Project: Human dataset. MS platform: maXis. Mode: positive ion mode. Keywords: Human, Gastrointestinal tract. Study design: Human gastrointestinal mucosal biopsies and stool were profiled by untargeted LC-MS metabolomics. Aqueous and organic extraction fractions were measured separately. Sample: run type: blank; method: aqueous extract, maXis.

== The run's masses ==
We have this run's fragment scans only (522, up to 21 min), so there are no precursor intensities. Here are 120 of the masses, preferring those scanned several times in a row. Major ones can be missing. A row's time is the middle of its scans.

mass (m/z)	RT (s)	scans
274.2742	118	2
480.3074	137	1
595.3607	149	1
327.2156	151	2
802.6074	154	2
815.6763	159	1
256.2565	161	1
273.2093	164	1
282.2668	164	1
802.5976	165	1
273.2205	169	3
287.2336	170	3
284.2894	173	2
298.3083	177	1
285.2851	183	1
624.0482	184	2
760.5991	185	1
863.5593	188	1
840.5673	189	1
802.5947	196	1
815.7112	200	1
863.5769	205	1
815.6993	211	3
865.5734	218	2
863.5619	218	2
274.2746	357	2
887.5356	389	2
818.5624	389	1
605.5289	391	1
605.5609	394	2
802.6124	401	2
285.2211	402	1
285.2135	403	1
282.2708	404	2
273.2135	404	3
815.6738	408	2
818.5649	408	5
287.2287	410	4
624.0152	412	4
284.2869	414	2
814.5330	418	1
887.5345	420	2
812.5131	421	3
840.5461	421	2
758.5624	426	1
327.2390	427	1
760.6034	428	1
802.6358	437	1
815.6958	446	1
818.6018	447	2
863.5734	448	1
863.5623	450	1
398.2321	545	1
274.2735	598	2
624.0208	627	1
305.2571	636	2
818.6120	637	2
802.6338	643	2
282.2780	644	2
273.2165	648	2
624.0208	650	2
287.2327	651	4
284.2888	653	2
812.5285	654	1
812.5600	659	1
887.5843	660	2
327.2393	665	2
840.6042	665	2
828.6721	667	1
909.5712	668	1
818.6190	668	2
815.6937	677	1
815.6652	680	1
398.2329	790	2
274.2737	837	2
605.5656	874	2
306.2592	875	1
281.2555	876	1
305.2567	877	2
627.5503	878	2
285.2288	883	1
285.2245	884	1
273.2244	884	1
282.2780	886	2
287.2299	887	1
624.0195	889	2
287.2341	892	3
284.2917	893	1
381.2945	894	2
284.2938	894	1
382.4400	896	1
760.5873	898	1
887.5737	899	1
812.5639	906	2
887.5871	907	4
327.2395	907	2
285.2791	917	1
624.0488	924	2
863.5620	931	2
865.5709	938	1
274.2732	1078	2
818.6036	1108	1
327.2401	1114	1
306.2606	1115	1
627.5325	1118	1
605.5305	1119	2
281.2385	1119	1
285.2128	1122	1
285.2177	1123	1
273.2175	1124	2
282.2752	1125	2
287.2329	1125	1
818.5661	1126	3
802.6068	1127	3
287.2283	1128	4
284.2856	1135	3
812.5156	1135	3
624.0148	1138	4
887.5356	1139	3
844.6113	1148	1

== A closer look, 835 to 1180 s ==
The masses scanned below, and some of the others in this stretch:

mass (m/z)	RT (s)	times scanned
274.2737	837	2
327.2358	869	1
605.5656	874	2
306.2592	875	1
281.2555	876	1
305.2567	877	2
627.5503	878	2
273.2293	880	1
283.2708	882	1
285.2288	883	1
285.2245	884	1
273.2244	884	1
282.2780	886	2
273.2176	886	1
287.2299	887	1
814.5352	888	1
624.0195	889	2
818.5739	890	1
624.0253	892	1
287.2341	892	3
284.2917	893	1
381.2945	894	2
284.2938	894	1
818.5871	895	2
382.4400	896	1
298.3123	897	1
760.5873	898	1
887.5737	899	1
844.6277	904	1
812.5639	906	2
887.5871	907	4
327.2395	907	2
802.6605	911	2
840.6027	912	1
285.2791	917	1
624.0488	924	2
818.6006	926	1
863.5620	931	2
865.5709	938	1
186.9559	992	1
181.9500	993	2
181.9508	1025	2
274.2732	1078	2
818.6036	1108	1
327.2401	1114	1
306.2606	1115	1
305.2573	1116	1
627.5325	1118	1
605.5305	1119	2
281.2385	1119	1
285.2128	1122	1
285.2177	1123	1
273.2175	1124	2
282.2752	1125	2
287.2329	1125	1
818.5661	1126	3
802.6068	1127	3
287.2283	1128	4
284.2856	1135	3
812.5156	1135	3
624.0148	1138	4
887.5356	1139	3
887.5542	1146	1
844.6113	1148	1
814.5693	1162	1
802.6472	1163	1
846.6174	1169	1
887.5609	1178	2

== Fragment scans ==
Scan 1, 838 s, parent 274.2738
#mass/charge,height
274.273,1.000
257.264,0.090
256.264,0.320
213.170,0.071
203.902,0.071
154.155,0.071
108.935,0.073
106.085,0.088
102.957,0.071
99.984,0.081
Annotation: Ion formula probably C16H36NO2+.

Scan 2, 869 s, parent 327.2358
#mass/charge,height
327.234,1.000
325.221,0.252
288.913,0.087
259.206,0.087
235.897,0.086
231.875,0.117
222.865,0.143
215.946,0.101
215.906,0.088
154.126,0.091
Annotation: No confident match or formula.

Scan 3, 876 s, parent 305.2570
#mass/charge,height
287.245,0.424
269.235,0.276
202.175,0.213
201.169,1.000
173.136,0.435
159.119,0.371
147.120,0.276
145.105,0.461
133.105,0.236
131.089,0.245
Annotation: Losses from the precursor: H2O to 287.245, 2 H2O to 269.235.

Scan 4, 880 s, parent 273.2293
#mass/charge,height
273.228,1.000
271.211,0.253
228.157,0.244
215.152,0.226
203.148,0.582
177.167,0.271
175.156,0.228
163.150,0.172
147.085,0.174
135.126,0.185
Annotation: Unassigned.

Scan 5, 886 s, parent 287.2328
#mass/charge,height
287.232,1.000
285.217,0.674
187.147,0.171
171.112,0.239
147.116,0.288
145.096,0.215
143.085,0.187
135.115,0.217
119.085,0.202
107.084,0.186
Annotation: Formula only (level 4): C15H30N2O3, [M+H]+.
Peak formulas, by exact mass:
  m/z 107.084 C8H11+
  m/z 119.085 C9H11+
  m/z 143.085 C11H11+
  m/z 145.096 C6H13N2O2+
  m/z 147.116 C11H15+
  m/z 171.112 C8H15N2O2+
  m/z 187.147 C14H19+
  m/z 287.232 C15H31N2O3+ precursor

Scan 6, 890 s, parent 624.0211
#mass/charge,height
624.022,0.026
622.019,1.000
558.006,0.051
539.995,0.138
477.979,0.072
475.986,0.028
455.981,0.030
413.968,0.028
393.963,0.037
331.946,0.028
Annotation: Reads as inorganic or metal-containing ion. Confidence 0.80.

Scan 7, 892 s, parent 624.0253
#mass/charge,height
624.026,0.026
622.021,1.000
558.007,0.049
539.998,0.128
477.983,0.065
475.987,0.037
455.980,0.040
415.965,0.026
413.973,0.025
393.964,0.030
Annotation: Reads as inorganic or metal-containing ion. This scan alone may not settle the call. Confidence 0.62.

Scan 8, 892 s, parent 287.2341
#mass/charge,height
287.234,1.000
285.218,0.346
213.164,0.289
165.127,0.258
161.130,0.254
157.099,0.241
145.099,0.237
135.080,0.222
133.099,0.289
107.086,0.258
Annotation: Ion formula probably C20H31O+.

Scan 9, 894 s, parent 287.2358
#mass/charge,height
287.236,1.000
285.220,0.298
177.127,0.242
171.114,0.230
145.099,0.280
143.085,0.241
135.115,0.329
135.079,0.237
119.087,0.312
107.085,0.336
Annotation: Ion formula C20H31O+; adduct and structure open. Confidence 0.99.
Peak formulas, by exact mass:
  m/z 107.085 C8H11+
  m/z 135.079 C9H11O+
  m/z 135.115 C10H15+
  m/z 143.085 C11H11+
  m/z 145.099 C11H13+
  m/z 177.127 C12H17O+
  m/z 287.236 C20H31O+ precursor

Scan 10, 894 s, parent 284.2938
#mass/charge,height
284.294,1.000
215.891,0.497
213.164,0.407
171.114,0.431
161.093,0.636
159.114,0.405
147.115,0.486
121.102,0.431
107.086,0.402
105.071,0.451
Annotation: Ion formula probably C18H38NO+. This scan alone may not settle the call. Some main peaks are unassigned, so the spectrum may be mixed.

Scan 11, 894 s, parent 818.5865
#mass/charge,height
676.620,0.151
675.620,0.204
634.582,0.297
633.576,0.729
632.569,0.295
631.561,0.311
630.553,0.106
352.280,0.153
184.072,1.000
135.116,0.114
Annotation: Level 3: PS 38:1 | C44H84NO10P | [M+H]+.
Peak formulas, by exact mass:
  m/z 135.116 C10H15+
  m/z 630.553 C37H77NO4P+
  m/z 632.569 C37H79NO4P+
  m/z 676.620 C43H82NO4+

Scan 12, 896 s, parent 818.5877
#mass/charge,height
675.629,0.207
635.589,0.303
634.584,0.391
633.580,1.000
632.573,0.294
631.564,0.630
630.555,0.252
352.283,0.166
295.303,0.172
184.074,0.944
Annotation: PS 38:1, C44H84NO10P, [M+H]+; phosphatidylserine by its class-specific fragments.
Peak formulas, by exact mass:
  m/z 352.283 C21H38NO3+
  m/z 630.555 C37H77NO4P+
  m/z 631.564 C41H75O4+
  m/z 632.573 C37H79NO4P+
  m/z 633.580 C41H77O4+

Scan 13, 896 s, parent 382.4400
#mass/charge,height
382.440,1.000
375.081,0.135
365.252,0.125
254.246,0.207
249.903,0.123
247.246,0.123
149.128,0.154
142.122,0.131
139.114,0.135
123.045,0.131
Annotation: Ion formula probably C26H56N+. Some main peaks are unassigned, so the spectrum may be mixed.

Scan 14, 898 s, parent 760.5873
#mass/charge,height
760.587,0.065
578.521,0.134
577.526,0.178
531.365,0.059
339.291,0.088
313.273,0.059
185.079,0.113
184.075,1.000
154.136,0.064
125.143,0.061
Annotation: Lipid: PC 34:1 (C42H82NO8P, [M+H]+). Only the total of carbons and double bonds is known.
Peak formulas, by exact mass:
  m/z 313.273 C19H37O3+
  m/z 577.526 C34H74O4P+
  m/z 578.521 C33H73NO4P+
  m/z 760.587 C42H83NO8P+ precursor

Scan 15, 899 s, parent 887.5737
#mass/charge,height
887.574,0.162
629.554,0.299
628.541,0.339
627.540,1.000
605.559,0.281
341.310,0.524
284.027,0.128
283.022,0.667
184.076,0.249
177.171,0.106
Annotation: Unknown.

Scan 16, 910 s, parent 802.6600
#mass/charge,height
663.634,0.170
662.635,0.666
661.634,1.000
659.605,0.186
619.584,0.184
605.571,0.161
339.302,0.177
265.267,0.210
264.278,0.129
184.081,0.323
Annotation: Unassigned.

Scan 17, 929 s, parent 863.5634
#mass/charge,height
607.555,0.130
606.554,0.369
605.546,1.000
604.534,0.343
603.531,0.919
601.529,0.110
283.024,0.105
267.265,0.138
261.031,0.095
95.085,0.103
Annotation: Likely formula C45H83O13P ([M+H]+, ion C45H84O13P+). Confidence 0.74. Class: Glycerophospholipids.
Peak formulas, by exact mass:
  m/z 95.085 C7H11+
  m/z 267.265 C18H35O+
  m/z 603.531 C39H71O4+
  m/z 605.546 C39H73O4+

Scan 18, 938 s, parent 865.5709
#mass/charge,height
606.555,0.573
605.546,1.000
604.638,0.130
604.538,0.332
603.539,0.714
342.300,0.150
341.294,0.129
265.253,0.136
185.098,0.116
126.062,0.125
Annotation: A weak lead: PI 36:1, C45H85O13P, [M+H]+. This scan alone may not settle the call. Confidence 0.67.
Peak formulas, by exact mass:
  m/z 265.253 C18H33O+

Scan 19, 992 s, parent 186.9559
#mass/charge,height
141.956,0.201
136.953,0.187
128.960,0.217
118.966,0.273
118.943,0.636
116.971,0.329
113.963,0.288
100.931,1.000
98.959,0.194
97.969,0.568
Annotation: Unknown.

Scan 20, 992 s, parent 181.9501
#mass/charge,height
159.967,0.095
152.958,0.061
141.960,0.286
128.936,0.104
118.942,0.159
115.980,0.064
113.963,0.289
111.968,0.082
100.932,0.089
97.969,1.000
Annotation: Reads as inorganic or metal-containing ion. Confidence 0.80.

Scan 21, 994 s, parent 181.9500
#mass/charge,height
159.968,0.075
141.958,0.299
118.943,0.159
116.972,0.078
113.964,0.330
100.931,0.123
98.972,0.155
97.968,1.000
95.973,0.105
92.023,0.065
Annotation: Reads as inorganic or metal-containing ion. Confidence 0.80.

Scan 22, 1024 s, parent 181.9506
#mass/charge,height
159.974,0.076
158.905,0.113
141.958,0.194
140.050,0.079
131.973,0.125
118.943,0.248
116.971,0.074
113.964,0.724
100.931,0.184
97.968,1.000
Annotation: Reads as inorganic or metal-containing ion. Confidence 0.80.

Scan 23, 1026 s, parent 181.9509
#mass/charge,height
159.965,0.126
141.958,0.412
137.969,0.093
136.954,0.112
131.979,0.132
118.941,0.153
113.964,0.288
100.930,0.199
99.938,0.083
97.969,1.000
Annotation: Reads as inorganic or metal-containing ion. Confidence 0.80.

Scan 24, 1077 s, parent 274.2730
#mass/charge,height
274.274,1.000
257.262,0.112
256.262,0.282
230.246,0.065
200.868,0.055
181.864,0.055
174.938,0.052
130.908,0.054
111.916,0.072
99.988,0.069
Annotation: Ion formula probably C16H36NO2+.

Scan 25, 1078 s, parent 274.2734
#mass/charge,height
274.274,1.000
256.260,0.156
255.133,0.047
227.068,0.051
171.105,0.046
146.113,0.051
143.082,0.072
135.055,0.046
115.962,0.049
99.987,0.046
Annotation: Ion formula probably C16H36NO2+.

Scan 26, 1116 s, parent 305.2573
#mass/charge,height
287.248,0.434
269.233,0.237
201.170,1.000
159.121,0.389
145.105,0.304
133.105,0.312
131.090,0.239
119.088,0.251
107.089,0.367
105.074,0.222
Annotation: Ion formula probably C19H33N2O+. Some main peaks are unassigned, so the spectrum may be mixed.

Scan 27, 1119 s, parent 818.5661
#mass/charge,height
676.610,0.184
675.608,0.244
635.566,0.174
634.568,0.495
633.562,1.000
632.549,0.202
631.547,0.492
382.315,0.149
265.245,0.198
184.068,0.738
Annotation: Ion formula probably C47H81NO8P+.

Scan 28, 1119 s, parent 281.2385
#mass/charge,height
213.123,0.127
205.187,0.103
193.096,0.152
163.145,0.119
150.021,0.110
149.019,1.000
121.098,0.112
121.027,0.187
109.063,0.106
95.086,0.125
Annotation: Unassigned.

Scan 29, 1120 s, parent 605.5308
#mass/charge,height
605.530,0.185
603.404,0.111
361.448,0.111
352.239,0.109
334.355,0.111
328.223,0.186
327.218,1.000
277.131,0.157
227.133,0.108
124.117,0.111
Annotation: Unknown.

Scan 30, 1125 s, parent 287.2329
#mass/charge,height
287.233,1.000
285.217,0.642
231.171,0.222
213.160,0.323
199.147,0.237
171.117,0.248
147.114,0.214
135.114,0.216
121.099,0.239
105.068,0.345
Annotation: Losses from the precursor: C4H8 to 231.171.

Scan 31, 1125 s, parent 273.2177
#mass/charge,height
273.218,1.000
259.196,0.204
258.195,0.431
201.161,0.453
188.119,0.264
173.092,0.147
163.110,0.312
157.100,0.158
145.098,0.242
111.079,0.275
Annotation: Tentative formulas, best first: C14H29N2O3+ 0.13.

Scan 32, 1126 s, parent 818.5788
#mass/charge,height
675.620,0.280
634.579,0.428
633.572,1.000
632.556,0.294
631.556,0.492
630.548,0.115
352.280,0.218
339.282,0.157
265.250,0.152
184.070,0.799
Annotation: No confident match or formula.

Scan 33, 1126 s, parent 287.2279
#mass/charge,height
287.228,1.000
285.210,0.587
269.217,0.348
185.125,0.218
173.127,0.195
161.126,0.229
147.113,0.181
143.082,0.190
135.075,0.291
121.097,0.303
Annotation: Losses from the precursor: H2O to 269.217.

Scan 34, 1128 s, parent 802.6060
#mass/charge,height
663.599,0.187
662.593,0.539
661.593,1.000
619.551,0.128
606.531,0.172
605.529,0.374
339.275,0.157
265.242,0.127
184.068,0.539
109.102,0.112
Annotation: Low-mass fragments fit 109.102 C8H13+.

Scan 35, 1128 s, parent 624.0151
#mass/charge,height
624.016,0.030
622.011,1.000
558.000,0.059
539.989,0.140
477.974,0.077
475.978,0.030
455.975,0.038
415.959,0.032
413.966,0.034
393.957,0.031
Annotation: Reads as inorganic or metal-containing ion. Confidence 0.80.

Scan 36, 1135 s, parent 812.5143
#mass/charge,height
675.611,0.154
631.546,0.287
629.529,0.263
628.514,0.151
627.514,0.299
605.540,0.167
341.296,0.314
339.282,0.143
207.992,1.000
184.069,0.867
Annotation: No confident match or formula.

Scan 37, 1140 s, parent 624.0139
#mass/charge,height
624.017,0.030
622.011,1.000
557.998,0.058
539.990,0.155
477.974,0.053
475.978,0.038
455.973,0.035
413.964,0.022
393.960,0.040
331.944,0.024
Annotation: Reads as inorganic or metal-containing ion. Confidence 0.80.

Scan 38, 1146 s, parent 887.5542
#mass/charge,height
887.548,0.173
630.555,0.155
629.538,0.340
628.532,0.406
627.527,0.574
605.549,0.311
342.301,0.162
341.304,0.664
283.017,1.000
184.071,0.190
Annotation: Unknown.

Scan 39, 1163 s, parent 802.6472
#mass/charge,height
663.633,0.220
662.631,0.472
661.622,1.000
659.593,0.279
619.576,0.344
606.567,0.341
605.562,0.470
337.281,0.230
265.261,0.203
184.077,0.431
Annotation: Unknown.

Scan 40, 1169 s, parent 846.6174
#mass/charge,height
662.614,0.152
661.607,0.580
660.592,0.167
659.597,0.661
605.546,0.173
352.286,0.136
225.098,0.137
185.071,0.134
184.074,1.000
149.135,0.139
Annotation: phosphatidylserine; PS 40:1; C46H88NO10P; [M+H]+.
Peak formulas, by exact mass:
  m/z 225.098 C8H17O7+
  m/z 352.286 C21H38NO3+
  m/z 605.546 C39H73O4+
  m/z 659.597 C43H79O4+
  m/z 660.592 C42H78NO4+
  m/z 662.614 C39H85NO4P+

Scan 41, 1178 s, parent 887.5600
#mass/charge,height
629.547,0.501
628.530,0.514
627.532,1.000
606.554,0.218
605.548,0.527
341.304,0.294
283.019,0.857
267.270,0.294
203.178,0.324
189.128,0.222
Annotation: Probably PI 36:1, C45H85O13P, as [M+Na]+. Confidence 0.74.
Peak formulas, by exact mass:
  m/z 189.128 C13H17O+
  m/z 341.304 C21H41O3+

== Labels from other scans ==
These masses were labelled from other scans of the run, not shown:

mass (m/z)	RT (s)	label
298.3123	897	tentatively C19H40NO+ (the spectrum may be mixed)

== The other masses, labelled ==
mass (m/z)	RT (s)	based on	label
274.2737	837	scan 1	tentatively C16H36NO2+
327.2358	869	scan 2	unknown
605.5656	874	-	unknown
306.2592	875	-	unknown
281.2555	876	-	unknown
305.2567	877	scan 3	unknown
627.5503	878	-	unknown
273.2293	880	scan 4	unknown
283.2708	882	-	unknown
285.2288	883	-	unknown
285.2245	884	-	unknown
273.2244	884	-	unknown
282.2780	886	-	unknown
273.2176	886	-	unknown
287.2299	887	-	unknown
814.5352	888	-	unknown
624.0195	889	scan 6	probably an inorganic or metal-containing ion
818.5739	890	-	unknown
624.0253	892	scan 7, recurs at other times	probably an inorganic or metal-containing ion (perhaps background, or a peak's tail)
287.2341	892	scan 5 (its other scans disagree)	probably C15H30N2O3 [M+H]+
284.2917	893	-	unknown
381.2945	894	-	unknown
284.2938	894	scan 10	tentatively C18H38NO+ (the spectrum may be mixed)
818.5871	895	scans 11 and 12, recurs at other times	PS 38:1, C44H84NO10P [M+H]+ (perhaps background, or a peak's tail)
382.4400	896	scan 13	tentatively C26H56N+ (the spectrum may be mixed)
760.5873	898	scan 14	PC 34:1, C42H82NO8P [M+H]+
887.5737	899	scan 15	unknown
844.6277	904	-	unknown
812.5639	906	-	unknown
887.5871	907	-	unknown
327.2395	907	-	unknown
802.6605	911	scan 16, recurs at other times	unknown (perhaps background, or a peak's tail)
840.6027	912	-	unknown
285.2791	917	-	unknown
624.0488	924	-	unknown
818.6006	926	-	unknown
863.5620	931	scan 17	probably C45H83O13P [M+H]+
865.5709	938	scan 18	tentatively PI 36:1, C45H85O13P [M+H]+
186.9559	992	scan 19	unknown
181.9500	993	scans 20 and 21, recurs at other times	probably an inorganic or metal-containing ion (perhaps background, or a peak's tail)
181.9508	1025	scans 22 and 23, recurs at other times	probably an inorganic or metal-containing ion (perhaps background, or a peak's tail)
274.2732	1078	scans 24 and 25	tentatively C16H36NO2+
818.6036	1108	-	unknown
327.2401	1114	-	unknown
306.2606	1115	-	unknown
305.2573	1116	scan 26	tentatively C19H33N2O+ (the spectrum may be mixed)
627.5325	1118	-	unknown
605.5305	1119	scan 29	unknown
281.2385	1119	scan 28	unknown
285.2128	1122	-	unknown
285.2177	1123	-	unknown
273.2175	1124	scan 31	unknown
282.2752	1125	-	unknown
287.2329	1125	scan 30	unknown
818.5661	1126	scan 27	tentatively C47H81NO8P+
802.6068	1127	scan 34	unknown
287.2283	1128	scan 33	unknown
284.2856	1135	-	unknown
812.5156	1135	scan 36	unknown
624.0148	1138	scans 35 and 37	probably an inorganic or metal-containing ion
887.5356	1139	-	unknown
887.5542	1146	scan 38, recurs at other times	unknown (perhaps background, or a peak's tail)
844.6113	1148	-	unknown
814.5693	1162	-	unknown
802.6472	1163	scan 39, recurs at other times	unknown (perhaps background, or a peak's tail)
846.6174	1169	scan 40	PS 40:1, C46H88NO10P [M+H]+
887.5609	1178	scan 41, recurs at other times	likely PI 36:1, C45H85O13P [M+Na]+ (perhaps background, or a peak's tail)